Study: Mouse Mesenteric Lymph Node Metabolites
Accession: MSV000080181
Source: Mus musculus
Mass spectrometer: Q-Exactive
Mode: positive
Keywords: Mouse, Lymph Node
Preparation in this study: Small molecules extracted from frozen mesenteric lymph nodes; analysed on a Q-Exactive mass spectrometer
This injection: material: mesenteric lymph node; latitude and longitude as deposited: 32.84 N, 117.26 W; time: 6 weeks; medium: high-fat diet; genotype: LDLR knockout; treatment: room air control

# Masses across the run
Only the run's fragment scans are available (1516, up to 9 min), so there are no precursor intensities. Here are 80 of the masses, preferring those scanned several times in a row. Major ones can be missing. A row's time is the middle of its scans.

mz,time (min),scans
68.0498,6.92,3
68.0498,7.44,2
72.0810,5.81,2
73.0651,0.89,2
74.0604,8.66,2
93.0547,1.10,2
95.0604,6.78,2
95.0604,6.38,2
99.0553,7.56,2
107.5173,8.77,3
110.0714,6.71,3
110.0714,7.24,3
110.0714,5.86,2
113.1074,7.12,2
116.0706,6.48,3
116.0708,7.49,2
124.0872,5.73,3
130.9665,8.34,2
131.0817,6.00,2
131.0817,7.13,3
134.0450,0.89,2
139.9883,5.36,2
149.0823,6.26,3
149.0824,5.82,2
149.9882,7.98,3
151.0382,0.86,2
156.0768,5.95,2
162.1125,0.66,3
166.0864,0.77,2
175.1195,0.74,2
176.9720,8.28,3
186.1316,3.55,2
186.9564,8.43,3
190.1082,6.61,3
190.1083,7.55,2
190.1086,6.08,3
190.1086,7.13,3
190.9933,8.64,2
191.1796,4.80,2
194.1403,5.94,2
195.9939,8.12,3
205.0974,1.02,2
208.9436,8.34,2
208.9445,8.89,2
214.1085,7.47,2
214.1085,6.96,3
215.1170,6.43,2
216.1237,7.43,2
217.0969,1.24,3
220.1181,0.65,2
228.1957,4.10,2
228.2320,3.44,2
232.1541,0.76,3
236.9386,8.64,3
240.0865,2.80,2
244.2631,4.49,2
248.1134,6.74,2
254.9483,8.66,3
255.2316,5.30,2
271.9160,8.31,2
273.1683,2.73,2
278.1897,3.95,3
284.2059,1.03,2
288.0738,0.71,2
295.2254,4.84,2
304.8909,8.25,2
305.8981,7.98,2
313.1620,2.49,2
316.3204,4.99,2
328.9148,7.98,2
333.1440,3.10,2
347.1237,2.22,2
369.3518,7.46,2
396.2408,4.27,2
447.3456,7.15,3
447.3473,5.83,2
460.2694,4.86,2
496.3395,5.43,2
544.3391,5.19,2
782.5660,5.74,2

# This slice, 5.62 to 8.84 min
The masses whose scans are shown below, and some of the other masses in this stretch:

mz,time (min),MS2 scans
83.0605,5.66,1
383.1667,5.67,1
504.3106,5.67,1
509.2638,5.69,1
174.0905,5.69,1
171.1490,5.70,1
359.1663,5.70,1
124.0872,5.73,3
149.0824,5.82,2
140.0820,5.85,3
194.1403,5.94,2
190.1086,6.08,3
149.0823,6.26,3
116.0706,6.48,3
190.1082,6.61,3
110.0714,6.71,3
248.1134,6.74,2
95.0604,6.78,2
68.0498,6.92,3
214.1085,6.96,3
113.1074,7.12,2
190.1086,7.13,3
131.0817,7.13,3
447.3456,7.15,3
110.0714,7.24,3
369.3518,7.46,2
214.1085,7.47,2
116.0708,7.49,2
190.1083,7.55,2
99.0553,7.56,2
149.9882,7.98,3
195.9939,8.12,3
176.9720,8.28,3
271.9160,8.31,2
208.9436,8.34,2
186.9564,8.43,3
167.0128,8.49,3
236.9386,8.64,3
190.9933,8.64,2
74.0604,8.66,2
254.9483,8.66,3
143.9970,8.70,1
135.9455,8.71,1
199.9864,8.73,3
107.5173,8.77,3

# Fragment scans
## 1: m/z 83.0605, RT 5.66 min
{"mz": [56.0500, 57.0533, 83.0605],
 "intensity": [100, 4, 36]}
Ion C4H7N2+, likely [M+H]+ of C4H6N2; structure open.
Structure candidates for C4H6N2 [M+H]+, most likely first:
Fomepizole, Cc1cn[nH]c1, p=39%
4-methylimidazole, Cc1cnc[nH]1, p=9%
none of these, p=52%
Peaks:
83.0605 = C4H7N2+ precursor
56.0500 = C3H6N+ (loss of HCN)

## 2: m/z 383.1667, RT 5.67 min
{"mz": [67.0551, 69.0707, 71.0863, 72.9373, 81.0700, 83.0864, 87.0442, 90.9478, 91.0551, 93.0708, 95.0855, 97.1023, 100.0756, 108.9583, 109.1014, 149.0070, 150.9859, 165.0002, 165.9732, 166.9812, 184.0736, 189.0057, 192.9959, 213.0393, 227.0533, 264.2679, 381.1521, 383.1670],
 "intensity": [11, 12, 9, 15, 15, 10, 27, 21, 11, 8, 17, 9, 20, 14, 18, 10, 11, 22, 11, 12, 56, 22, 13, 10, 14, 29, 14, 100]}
Reads as iron adduct ion (FeC14H35N2O4S+). A better scan would help confirm this.

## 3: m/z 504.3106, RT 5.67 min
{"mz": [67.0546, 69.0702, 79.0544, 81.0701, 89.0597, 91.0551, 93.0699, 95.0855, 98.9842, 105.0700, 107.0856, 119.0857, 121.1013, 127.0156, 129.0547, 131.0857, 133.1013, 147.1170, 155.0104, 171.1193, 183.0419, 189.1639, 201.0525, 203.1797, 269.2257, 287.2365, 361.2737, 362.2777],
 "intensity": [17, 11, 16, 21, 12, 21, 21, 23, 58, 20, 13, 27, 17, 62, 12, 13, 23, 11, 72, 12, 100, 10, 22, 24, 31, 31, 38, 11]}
Ion C25H47NO7P+, likely [M+NH4]+ of C25H43O7P; structure open.
Structure candidates for C25H43O7P [M+NH4]+, most likely first:
CCCCCC=CCC=CCC=CCC=CCCCC(=O)OCC(O)COP(=O)(O)OCC (in silico), p=17%
CCCCCC=CCC=CCC=CCC=CCCCC(=O)OC(CO)COP(=O)(O)OCC (in silico), p=4%
none of these, p=79%
Peaks:
361.2737 = C23H37O3+
287.2365 = C20H31O+
269.2257 = C20H29+
203.1797 = C15H23+
201.0525 = C5H14O6P+
189.1639 = C14H21+
183.0419 = C5H12O5P+
155.0104 = C3H8O5P+
147.1170 = C11H15+
133.1013 = C10H13+
131.0857 = C10H11+
129.0547 = C6H9O3+
127.0156 = C2H8O4P+
121.1013 = C9H13+
119.0857 = C9H11+
107.0856 = C8H11+
105.0700 = C8H9+
98.9842 = H4O4P+
95.0855 = C7H11+
93.0699 = C7H9+
91.0551 = C7H7+
81.0701 = C6H9+
79.0544 = C6H7+
69.0702 = C5H9+
67.0546 = C5H7+

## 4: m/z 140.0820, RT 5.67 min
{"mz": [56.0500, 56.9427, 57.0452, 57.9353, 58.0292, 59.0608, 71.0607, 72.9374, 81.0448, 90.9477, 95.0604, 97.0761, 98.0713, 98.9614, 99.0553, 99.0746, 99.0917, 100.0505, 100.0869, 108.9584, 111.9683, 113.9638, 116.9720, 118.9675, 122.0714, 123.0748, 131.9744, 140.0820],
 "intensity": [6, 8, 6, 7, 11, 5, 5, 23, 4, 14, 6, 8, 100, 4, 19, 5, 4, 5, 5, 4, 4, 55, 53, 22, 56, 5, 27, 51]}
Ion C6H10N3O+, likely [M+H]+ of C6H9N3O; structure open.

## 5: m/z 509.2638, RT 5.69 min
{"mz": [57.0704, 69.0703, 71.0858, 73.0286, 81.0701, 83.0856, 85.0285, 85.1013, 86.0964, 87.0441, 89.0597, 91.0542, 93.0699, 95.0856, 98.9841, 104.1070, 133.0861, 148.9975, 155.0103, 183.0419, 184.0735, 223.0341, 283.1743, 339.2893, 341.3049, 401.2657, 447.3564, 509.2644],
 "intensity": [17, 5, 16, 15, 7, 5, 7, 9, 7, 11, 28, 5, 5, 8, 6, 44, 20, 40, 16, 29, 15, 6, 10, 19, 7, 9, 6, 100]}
Appears at about the same time as scan 3, and together they fit one molecule, C25H43O7P, as [M+NH4]+ there and [M+Na]+ here. From this scan alone: Fragments with one fitting formula: 104.1070 C5H14NO+, 95.0856 C7H11+, 93.0699 C7H9+, 91.0542 C7H7+, 89.0597 C4H9O2+, 87.0441 C4H7O2+, 86.0964 C5H12N+, 85.1013 C6H13+, 85.0285 C4H5O2+, 83.0856 C6H11+, 81.0701 C6H9+, 73.0286 C3H5O2+, 71.0858 C5H11+, 69.0703 C5H9+, 57.0704 C4H9+. Commonly read as 104.1070 (choline), 89.0597 (polyethylene glycol unit), though other structures fit.

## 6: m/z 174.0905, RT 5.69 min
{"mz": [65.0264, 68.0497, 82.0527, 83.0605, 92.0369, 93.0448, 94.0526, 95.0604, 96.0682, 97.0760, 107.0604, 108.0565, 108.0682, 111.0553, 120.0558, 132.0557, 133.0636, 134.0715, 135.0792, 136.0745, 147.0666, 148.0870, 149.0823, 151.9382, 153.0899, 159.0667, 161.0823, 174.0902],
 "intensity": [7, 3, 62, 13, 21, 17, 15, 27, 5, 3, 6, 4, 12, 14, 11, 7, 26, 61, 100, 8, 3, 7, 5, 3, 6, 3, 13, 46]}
No confident match or formula.

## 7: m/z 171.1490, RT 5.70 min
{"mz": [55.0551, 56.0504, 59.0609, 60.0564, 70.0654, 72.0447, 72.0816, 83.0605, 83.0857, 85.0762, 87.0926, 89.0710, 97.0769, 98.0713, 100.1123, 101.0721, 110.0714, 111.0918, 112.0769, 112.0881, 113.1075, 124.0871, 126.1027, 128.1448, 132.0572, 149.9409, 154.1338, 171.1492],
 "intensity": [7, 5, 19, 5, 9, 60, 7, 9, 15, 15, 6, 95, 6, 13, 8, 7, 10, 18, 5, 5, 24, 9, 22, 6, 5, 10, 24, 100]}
[M+H]+ of C9H18N2O; best candidate, uncertain: 3-Cyclohexyl-1,1-dimethylurea, CN(C)C(=O)NC1CCCCC1.
Structure candidates for C9H18N2O [M+H]+, most likely first:
3-Cyclohexyl-1,1-dimethylurea, CN(C)C(=O)NC1CCCCC1, p=64%
none of these, p=36%
Peaks:
171.1492 = C9H19N2O+ precursor
128.1448 = C8H18N+ (loss of HNCO)
113.1075 = C6H13N2+ (loss of C3H6O)
112.0769 = C6H10NO+ (loss of C3H9N)
111.0918 = C6H11N2+ (loss of C3H8O)
101.0721 = C4H9N2O+ (loss of C5H10)
100.1123 = C6H14N+ (loss of C3H5NO)
97.0769 = C5H9N2+ (loss of C4H10O)
89.0710 = C3H9N2O+ (loss of C6H10)
87.0926 = C4H11N2+ (loss of C5H8O)
85.0762 = C4H9N2+ (loss of C5H10O)
83.0857 = C6H11+ (loss of C3H8N2O)
83.0605 = C4H7N2+ (loss of C5H12O)
72.0816 = C4H10N+ (loss of C5H9NO)
72.0447 = C3H6NO+ (loss of C6H13N)
70.0654 = C4H8N+
59.0609 = C2H7N2+
56.0504 = C3H6N+
55.0551 = C4H7+

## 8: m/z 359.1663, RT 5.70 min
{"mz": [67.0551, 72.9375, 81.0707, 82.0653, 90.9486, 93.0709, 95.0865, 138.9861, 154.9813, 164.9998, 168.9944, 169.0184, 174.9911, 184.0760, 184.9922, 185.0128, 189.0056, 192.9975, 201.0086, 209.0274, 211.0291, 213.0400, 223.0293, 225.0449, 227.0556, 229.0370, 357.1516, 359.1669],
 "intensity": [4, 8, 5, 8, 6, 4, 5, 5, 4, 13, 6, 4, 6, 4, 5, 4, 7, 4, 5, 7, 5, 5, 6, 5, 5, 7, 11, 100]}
Reads as iron adduct ion (FeC15H33N3OS+).

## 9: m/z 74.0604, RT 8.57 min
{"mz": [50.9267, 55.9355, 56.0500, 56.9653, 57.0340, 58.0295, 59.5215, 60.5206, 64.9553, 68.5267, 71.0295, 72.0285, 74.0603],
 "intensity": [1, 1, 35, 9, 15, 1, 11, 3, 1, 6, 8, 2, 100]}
Ion C3H8NO+, likely [M+H]+ of C3H7NO; structure open.
Structure candidates for C3H7NO [M+H]+, most likely first:
Aminoacetone, CC(=O)CN, p=40%
Propanamide, CCC(N)=O, p=4%
3-Aminopropanal, NCCC=O, p=3%
none of these, p=53%
Peaks:
74.0603 = C3H8NO+ precursor
57.0340 = C3H5O+ (loss of NH3)
56.0500 = C3H6N+ (loss of H2O)

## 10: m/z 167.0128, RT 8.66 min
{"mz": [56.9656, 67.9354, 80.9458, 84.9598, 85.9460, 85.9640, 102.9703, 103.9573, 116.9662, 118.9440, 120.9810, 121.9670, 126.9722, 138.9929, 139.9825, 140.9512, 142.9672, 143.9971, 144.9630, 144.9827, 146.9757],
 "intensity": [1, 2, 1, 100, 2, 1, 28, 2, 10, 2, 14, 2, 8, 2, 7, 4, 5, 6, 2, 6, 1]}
Likely inorganic or metal-containing ion.

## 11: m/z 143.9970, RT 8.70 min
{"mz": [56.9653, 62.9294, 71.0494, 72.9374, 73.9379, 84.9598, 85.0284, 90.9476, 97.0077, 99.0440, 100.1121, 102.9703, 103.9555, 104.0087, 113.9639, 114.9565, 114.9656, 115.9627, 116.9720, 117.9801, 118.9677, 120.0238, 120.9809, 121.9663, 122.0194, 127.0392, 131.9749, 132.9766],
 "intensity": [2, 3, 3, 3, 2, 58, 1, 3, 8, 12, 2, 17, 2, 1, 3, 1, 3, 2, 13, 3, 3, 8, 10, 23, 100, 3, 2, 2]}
Likely inorganic or metal-containing ion. A better scan would help confirm this.

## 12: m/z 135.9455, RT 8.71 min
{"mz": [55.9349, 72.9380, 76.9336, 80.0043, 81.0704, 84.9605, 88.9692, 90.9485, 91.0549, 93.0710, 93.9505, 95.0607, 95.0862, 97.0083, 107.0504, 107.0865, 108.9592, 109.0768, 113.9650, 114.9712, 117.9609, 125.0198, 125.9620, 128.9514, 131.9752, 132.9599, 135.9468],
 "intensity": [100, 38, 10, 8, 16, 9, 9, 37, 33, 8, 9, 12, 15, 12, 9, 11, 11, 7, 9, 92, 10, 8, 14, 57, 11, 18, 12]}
Likely inorganic or metal-containing ion.

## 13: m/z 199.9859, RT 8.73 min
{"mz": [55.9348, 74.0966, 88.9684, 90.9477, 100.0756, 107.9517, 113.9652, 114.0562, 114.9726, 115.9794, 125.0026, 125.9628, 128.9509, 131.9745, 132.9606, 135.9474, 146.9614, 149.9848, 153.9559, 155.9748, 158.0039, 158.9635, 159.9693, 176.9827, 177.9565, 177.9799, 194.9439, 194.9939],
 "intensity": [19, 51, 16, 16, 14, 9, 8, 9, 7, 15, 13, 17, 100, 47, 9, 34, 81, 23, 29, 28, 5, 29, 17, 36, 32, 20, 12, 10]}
Likely inorganic or metal-containing ion.

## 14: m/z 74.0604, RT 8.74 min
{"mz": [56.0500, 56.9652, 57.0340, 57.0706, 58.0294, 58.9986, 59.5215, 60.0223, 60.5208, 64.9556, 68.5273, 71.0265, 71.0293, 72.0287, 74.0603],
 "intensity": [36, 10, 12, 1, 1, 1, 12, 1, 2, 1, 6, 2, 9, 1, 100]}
Ion C3H8NO+, likely [M+H]+ of C3H7NO; structure open.
Structure candidates for C3H7NO [M+H]+, most likely first:
Aminoacetone, CC(=O)CN, p=5%
N-Methylacetamide, CNC(C)=O, p=4%
Acetone oxime, CC(C)=NO, p=3%
2-aminoprop-2-en-1-ol, C=C(N)CO, p=3%
none of these, p=85%
Peaks:
74.0603 = C3H8NO+ precursor
57.0340 = C3H5O+ (loss of NH3)
56.0500 = C3H6N+ (loss of H2O)

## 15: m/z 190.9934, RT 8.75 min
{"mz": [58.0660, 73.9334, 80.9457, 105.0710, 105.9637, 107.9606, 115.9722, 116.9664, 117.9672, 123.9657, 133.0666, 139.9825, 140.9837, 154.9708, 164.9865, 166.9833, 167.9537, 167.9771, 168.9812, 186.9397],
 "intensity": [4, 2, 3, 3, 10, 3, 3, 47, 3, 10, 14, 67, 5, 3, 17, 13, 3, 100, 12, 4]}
Likely inorganic or metal-containing ion.

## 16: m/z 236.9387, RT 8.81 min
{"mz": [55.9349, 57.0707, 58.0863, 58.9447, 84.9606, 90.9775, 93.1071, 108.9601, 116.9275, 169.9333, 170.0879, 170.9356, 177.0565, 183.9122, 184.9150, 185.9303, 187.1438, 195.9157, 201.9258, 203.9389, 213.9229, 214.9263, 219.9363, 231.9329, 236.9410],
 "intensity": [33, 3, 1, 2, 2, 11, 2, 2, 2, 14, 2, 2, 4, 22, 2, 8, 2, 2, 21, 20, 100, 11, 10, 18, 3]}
Likely inorganic or metal-containing ion.

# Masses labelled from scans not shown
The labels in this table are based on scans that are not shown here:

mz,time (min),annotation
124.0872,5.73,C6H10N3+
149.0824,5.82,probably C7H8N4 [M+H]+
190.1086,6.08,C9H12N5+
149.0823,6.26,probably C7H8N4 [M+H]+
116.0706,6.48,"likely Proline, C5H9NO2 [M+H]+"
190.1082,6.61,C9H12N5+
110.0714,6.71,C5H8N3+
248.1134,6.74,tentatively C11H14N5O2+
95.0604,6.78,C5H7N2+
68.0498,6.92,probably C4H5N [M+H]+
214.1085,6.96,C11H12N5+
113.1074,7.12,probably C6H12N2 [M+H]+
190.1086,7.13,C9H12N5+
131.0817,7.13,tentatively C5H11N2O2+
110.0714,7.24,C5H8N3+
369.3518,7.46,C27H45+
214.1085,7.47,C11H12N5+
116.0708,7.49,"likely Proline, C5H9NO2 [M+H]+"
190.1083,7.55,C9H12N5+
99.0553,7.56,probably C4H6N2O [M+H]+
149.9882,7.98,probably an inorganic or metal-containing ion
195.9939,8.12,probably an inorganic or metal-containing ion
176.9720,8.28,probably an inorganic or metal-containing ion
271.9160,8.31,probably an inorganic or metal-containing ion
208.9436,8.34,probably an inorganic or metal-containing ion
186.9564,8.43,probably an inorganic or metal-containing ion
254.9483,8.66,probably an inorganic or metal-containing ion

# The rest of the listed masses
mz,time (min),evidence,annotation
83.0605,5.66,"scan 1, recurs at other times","probably C4H6N2 [M+H]+ (perhaps background, or a peak's tail)"
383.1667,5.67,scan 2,probably an iron adduct ion
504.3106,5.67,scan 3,probably C25H43O7P [M+NH4]+
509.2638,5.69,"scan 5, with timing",probably [M+Na]+ of the molecule that gives 504.3106 (C25H43O7P)
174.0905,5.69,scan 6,not assigned
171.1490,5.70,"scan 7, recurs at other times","tentatively 3-Cyclohexyl-1,1-dimethylurea, C9H18N2O [M+H]+ (perhaps background, or a peak's tail)"
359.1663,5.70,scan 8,probably an iron adduct ion
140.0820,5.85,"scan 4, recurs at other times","probably C6H9N3O [M+H]+ (perhaps background, or a peak's tail)"
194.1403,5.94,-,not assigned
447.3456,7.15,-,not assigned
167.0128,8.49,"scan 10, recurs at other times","probably an inorganic or metal-containing ion (perhaps background, or a peak's tail)"
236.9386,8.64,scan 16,probably an inorganic or metal-containing ion
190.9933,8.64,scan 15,probably an inorganic or metal-containing ion
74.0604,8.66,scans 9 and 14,probably C3H7NO [M+H]+
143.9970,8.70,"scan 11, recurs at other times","probably an inorganic or metal-containing ion (perhaps background, or a peak's tail)"
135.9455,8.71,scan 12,probably an inorganic or metal-containing ion
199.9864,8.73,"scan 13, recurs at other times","probably an inorganic or metal-containing ion (perhaps background, or a peak's tail)"
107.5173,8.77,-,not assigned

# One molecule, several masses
- At 5.67 min, 2 masses probably come from one molecule, C25H43O7P: 504.3106 [M+NH4]+ and 509.2638 [M+Na]+.